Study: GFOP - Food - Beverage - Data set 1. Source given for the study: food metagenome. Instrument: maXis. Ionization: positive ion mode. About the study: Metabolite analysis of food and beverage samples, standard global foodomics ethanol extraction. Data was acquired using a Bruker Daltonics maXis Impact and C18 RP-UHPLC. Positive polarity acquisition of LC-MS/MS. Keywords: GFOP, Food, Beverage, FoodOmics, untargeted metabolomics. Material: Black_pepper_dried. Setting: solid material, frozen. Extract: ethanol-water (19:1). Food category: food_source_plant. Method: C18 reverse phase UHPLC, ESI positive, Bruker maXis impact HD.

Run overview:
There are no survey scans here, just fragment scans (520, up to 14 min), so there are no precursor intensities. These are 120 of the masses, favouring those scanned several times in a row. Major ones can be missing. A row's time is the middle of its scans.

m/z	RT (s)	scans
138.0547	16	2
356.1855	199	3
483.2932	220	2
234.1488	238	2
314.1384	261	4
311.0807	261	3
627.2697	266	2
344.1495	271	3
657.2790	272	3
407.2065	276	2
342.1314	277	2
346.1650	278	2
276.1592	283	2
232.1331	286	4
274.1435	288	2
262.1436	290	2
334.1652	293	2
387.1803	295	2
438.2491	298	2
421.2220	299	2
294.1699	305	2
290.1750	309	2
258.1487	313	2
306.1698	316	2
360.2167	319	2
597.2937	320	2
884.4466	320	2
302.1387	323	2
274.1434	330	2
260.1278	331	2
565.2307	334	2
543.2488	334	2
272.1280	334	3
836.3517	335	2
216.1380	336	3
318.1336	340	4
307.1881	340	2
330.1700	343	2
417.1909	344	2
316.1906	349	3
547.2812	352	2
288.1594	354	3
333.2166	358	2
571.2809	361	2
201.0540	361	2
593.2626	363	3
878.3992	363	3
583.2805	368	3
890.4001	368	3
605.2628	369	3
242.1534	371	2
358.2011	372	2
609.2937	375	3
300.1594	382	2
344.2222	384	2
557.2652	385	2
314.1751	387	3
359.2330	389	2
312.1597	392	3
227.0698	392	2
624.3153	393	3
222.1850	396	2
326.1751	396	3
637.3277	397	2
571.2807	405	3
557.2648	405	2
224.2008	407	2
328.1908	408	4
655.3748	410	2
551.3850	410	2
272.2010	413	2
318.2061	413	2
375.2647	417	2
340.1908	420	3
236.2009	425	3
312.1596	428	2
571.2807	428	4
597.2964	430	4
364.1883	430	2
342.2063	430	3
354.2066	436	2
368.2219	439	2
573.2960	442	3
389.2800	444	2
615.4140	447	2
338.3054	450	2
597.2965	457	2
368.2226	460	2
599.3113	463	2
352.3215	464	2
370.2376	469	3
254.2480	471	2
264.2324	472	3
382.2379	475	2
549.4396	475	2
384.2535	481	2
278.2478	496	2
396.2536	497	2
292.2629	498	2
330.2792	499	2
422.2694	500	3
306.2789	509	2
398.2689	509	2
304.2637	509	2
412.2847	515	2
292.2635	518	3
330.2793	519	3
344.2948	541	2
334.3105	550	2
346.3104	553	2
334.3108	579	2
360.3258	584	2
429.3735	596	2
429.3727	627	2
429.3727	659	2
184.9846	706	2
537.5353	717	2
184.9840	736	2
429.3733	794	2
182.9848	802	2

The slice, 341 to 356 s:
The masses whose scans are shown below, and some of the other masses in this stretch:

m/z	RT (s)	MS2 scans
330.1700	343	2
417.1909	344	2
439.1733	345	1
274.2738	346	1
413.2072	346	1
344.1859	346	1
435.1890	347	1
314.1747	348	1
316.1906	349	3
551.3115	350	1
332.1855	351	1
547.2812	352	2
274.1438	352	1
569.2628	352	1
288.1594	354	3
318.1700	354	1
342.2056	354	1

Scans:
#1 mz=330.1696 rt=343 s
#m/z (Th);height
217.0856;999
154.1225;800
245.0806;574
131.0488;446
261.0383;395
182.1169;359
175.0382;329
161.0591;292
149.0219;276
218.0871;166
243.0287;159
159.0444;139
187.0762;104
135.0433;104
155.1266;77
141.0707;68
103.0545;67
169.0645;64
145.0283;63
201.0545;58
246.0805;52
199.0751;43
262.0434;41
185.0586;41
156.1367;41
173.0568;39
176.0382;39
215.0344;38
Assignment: Likely formula C19H23NO4 ([M+H]+, ion C19H24NO4+). Confidence 0.98. Class: Benzodioxoles.
Fragment ions:
103.0545 C8H7+
131.0488 C9H7O+
145.0283 C9H5O2+
154.1225 C9H16NO+
159.0444 C10H7O2+
161.0591 C10H9O2+
169.0645 C12H9O+
175.0382 C10H7O3+
182.1169 C10H16NO2+
185.0586 C12H9O2+
199.0751 C13H11O2+
201.0545 C12H9O3+
217.0856 C13H13O3+
245.0806 C14H13O4+ (C5H11N lost)

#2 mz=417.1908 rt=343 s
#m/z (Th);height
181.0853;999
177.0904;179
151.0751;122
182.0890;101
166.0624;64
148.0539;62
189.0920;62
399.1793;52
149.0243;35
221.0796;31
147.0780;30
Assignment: Tentatively COc1ccc(CC2COC(=O)C2Cc2cc(OC)c(OC)c(OC)c2)cc1OC (C23H28O7, [M+H]+). Confidence 0.53. Class: Furanoid lignans.
Fragment ions:
151.0751 C9H11O2+
177.0904 C11H13O2+
181.0853 C10H13O3+
399.1793 C23H27O6+ (H2O lost)
Chance of each structure for C23H28O7 [M+H]+:
COc1ccc(CC2COC(=O)C2Cc2cc(OC)c(OC)c(OC)c2)cc1OC: 53%
other: 47%

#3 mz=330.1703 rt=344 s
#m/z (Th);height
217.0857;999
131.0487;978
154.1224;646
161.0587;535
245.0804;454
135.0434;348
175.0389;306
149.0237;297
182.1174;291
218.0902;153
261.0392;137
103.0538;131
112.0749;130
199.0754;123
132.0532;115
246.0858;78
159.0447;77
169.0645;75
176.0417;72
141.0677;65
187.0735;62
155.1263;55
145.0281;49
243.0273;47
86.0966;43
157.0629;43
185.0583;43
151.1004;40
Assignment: Likely formula C19H23NO4 ([M+H]+, ion C19H24NO4+). Confidence 0.97.
Fragment ions:
86.0966 C5H12N+
103.0538 C8H7+
112.0749 C6H10NO+
131.0487 C9H7O+
145.0281 C9H5O2+
149.0237 C8H5O3+
154.1224 C9H16NO+
161.0587 C10H9O2+
169.0645 C12H9O+
175.0389 C10H7O3+
182.1174 C10H16NO2+
185.0583 C12H9O2+
199.0754 C13H11O2+
217.0857 C13H13O3+
245.0804 C14H13O4+ (C5H11N lost)

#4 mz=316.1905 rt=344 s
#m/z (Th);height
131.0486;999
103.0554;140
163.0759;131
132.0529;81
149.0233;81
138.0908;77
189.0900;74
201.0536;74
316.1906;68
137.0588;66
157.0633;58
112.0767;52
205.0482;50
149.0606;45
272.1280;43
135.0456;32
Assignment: Ion formula C19H26NO3+; adduct and structure open. Confidence 0.97. Class: Phenols. A better scan would help confirm this.
Fragment ions:
131.0486 C9H7O+
137.0588 C8H9O2+
138.0908 C8H12NO+
149.0233 C8H5O3+
163.0759 C10H11O2+
189.0900 C12H13O2+
201.0536 C12H9O3+
272.1280 C16H18NO3+ (C3H8 lost)
316.1906 precursor

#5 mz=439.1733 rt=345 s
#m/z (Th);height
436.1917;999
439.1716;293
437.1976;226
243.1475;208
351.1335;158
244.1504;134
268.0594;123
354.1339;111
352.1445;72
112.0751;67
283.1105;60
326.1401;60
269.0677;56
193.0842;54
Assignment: Appears at about the same time as scan 2, and together they fit one molecule, C23H28O7, as [M+H]+ there and [M+Na]+ here. That would make the ion C23H28NaO7+.

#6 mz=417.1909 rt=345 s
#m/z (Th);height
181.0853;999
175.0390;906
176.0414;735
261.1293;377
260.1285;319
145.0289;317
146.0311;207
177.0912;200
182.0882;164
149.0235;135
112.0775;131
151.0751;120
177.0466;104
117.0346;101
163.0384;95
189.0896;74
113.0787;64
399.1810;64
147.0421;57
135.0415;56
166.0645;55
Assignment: Likely formula C23H28O7 ([M+H]+, ion C23H29O7+). Confidence 0.93. Class: Furanoid lignans. A better scan would help confirm this.
Fragment ions:
145.0289 C9H5O2+
149.0235 C8H5O3+
151.0751 C9H11O2+
163.0384 C9H7O3+
175.0390 C10H7O3+
177.0912 C11H13O2+
181.0853 C10H13O3+
189.0896 C12H13O2+
Chance of each structure for C23H28O7 [M+H]+:
COc1ccc(CC2COC(=O)C2Cc2cc(OC)c(OC)c(OC)c2)cc1OC: 48%
other: 52%

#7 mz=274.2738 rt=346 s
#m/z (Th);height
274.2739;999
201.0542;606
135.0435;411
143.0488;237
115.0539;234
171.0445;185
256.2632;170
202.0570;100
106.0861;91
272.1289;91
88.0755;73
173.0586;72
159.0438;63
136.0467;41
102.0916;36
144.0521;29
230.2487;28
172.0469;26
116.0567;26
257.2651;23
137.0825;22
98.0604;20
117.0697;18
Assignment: Ion formula C16H36NO2+; adduct and structure open.

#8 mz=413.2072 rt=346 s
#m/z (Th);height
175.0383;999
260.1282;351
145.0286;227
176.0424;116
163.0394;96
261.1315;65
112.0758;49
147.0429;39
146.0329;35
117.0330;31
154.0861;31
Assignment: Likely formula C23H28N2O5 ([M+H]+, ion C23H29N2O5+). Confidence 0.82. Class: Benzodioxoles.
Fragment ions:
112.0758 C6H10NO+
145.0286 C9H5O2+
163.0394 C9H7O3+
175.0383 C10H7O3+
260.1282 C15H18NO3+

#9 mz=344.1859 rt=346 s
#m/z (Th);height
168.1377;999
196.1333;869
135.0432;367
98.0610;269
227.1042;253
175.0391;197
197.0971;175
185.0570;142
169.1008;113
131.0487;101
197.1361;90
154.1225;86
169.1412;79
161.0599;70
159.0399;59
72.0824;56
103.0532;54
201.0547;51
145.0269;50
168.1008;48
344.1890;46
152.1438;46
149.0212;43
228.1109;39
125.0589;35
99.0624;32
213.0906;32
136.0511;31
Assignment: Ion formula C20H26NO4+; adduct and structure open. Confidence 0.92. Class: Benzodioxoles.
Fragment ions:
103.0532 C8H7+
131.0487 C9H7O+
152.1438 C10H18N+
154.1225 C9H16NO+
161.0599 C10H9O2+
168.1008 C9H14NO2+
168.1377 C10H18NO+
169.1008 C13H13+
175.0391 C10H7O3+
196.1333 C11H18NO2+
201.0547 C12H9O3+

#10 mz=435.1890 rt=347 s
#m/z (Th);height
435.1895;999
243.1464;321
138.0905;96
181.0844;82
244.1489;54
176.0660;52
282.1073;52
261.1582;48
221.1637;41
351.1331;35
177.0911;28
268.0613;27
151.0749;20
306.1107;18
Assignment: Elutes with scan 8, and the two masses fit one molecule, C23H28N2O5, as [M+H]+ there and [M+Na]+ here. That would make the ion C23H28N2NaO5+.
Fragment ions:
138.0905 C8H12NO+
151.0749 C9H11O2+
177.0911 C11H13O2+
221.1637 C13H21N2O+
243.1464 C13H20N2NaO+
261.1582 C15H21N2O2+
306.1107 C19H16NO3+
351.1331 C20H19N2O4+
435.1895 precursor

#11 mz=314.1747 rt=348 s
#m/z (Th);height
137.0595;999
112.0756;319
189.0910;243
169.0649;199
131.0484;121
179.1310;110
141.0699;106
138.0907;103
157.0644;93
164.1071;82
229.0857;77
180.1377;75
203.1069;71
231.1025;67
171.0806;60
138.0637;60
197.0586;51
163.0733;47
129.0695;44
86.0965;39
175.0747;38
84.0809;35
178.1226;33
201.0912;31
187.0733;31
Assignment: Ion formula C19H24NO3+; adduct and structure open. Confidence 0.99.
Fragment ions:
112.0756 C6H10NO+
129.0695 C10H9+
131.0484 C9H7O+
137.0595 C8H9O2+
138.0907 C8H12NO+
141.0699 C11H9+
157.0644 C11H9O+
164.1071 C10H14NO+
169.0649 C12H9O+
171.0806 C12H11O+
179.1310 C11H17NO+•
180.1377 C11H18NO+
189.0910 C12H13O2+
197.0586 C13H9O2+
203.1069 C13H15O2+
229.0857 C14H13O3+ (C5H11N lost)

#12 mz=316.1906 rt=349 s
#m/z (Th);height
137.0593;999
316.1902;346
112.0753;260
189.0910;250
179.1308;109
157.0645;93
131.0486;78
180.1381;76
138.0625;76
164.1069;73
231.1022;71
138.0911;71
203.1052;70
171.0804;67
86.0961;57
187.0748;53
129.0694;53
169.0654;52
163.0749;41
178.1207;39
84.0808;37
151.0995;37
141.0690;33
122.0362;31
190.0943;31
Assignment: Likely formula C19H25NO3 ([M+H]+, ion C19H26NO3+). Confidence 0.92. Class: Phenols.
Fragment ions:
86.0961 C5H12N+
112.0753 C6H10NO+
129.0694 C10H9+
131.0486 C9H7O+
137.0593 C8H9O2+
138.0911 C8H12NO+
157.0645 C11H9O+
163.0749 C10H11O2+
164.1069 C10H14NO+
171.0804 C12H11O+
179.1308 C11H17NO+•
180.1381 C11H18NO+
187.0748 C12H11O2+
189.0910 C12H13O2+
203.1052 C13H15O2+
316.1902 precursor
Chance of each structure for C19H25NO3 [M+H]+:
COc1cc(CCC=CC=CC(=O)N2CCCCC2)ccc1O (in silico): 18%
other: 82%

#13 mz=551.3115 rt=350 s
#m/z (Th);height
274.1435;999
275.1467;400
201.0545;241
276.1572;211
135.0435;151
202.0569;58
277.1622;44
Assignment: Best ion formula, uncertain: C32H43N2O6+. Confidence 0.51.
Fragment ions:
201.0545 C12H9O3+
274.1435 C16H20NO3+

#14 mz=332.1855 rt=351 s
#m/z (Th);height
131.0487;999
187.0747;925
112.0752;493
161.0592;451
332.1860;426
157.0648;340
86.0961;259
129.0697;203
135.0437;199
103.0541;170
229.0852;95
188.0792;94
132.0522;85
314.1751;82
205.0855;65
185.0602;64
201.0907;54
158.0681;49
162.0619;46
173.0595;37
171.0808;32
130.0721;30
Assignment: Ion formula C19H26NO4+; adduct and structure open. Confidence 0.99. Class: Benzodioxoles.
Fragment ions:
86.0961 C5H12N+
103.0541 C8H7+
112.0752 C6H10NO+
129.0697 C10H9+
131.0487 C9H7O+
157.0648 C11H9O+
161.0592 C10H9O2+
185.0602 C12H9O2+
187.0747 C12H11O2+
201.0907 C13H13O2+
205.0855 C12H13O3+
229.0852 C14H13O3+
314.1751 C19H24NO3+ (H2O lost)
332.1860 precursor

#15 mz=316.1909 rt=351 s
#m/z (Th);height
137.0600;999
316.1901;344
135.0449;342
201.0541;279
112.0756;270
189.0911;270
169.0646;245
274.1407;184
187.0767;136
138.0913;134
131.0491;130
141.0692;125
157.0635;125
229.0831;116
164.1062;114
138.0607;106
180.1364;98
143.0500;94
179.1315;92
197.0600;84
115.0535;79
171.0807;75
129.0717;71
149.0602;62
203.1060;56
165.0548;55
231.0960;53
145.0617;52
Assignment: Likely formula C19H25NO3 ([M+H]+, ion C19H26NO3+). Confidence 0.87.
Fragment ions:
112.0756 C6H10NO+
115.0535 C9H7+
131.0491 C9H7O+
137.0600 C8H9O2+
138.0913 C8H12NO+
141.0692 C11H9+
149.0602 C9H9O2+
157.0635 C11H9O+
164.1062 C10H14NO+
165.0548 C9H9O3+
169.0646 C12H9O+
171.0807 C12H11O+
189.0911 C12H13O2+
201.0541 C12H9O3+
203.1060 C13H15O2+
316.1901 precursor

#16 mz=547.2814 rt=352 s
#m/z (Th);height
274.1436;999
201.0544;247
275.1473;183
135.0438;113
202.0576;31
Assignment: Ion formula C32H39N2O6+; adduct and structure open. Confidence 0.98. Class: Benzodioxoles.
Fragment ions:
201.0544 C12H9O3+
274.1436 C16H20NO3+

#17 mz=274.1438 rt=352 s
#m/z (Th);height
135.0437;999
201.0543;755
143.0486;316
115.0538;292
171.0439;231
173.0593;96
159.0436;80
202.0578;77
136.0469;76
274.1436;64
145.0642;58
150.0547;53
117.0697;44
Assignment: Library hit: Piperlonguminine; C16H19NO3; [M+H]+; CC(C)CNC(=O)C=CC=Cc1ccc2c(c1)OCO2. Compound class: Benzodioxoles.
Fragment ions:
115.0538 C9H7+
117.0697 C9H9+
143.0486 C10H7O+
145.0642 C10H9O+
150.0547 C8H8NO2+
159.0436 C10H7O2+
171.0439 C11H7O2+
173.0593 C11H9O2+ (*C=CC=Cc1ccc2c(c1)OCO2)
201.0543 C12H9O3+ (*C(=O)C=CC=Cc1ccc2c(c1)OCO2)
274.1436 precursor

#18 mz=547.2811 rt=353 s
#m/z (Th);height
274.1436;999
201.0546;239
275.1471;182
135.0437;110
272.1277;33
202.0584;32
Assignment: Comes out with scan 17, and together they fit one molecule, C16H19NO3, as [M+H]+ there and [2M+H]+ here. So this ion is probably C32H39N2O6+.
Fragment ions:
201.0546 C12H9O3+
274.1436 C16H20NO3+

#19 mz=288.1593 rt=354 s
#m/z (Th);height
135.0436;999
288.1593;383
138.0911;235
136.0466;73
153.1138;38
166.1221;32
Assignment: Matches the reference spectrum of Piperanine. Formula C17H21NO3, ion [M+H]+, structure O=C(C=CCCc1ccc2c(c1)OCO2)N1CCCCC1. Regioisomers cannot be ruled out by MS2. (Organoheterocyclic compounds / Benzodioxoles).
Fragment ions:
138.0911 C8H12NO+ (*C=CC(=O)N1CCCCC1)
166.1221 C10H16NO+ (*CCC=CC(=O)N1CCCCC1)
288.1593 precursor

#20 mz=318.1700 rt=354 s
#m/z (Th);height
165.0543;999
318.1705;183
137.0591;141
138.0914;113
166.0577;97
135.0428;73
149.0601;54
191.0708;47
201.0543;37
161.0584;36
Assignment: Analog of Piperanine (O=C(C=CCCc1ccc2c(c1)OCO2)N1CCCCC1); mass difference +30.0106, +CH2O. Likely C18H23NO4, observed as [M+H]+. The scaffold is a hypothesis.
Fragment ions:
138.0914 C8H12NO+
161.0584 C10H9O2+
165.0543 C9H9O3+
191.0708 C11H11O3+
318.1705 precursor

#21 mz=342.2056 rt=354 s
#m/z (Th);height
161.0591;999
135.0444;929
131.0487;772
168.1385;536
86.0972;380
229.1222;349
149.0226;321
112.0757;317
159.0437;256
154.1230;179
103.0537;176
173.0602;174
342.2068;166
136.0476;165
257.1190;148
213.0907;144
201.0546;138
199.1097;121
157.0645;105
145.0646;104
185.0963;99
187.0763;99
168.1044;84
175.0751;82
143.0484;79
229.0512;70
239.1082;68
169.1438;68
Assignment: Ion formula C21H28NO3+; adduct and structure open. Confidence 1.00. Class: Benzodioxoles.
Fragment ions:
103.0537 C8H7+
112.0757 C6H10NO+
131.0487 C9H7O+
143.0484 C10H7O+
145.0646 C10H9O+
149.0226 C8H5O3+
154.1230 C9H16NO+
157.0645 C11H9O+
159.0437 C10H7O2+
161.0591 C10H9O2+
168.1385 C10H18NO+
173.0602 C11H9O2+
175.0751 C11H11O2+
185.0963 C13H13O+
201.0546 C12H9O3+
213.0907 C14H13O2+
229.1222 C15H17O2+
342.2068 precursor

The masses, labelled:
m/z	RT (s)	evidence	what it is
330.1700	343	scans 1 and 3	probably C19H23NO4 [M+H]+
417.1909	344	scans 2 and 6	tentatively COc1ccc(CC2COC(=O)C2Cc2cc(OC)c(OC)c(OC)c2)cc1OC, C23H28O7 [M+H]+
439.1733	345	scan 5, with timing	probably [M+Na]+ of the molecule that gives 417.1909 (C23H28O7)
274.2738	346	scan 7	probably C16H36NO2+
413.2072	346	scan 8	probably C23H28N2O5 [M+H]+
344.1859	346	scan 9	C20H26NO4+
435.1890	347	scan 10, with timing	probably [M+Na]+ of the molecule that gives 413.2072 (C23H28N2O5)
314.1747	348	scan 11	C19H24NO3+
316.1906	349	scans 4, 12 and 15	probably C19H25NO3 [M+H]+
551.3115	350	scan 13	tentatively C32H43N2O6+
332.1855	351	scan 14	C19H26NO4+
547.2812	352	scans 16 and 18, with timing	probably [2M+H]+ of the molecule that gives 274.1438 (putatively Piperlonguminine)
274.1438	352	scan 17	putatively Piperlonguminine, C16H19NO3 [M+H]+
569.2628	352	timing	probably [2M+Na]+ of the molecule that gives 274.1438 (putatively Piperlonguminine)
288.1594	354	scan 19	putatively Piperanine, C17H21NO3 [M+H]+
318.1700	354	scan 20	probably C18H23NO4 [M+H]+
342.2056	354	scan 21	C21H28NO3+

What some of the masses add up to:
- At 344 s, 2 masses probably come from one molecule, tentatively COc1ccc(CC2COC(=O)C2Cc2cc(OC)c(OC)c(OC)c2)cc1OC (C23H28O7): 417.1909 [M+H]+ and 439.1733 [M+Na]+.
- At 346 s, 2 masses probably come from one molecule, C23H28N2O5: 413.2072 [M+H]+ and 435.1890 [M+Na]+.
- At 352 s, 3 masses probably come from one molecule, putatively Piperlonguminine (C16H19NO3): 274.1438 [M+H]+, 547.2812 [2M+H]+ and 569.2628 [2M+Na]+.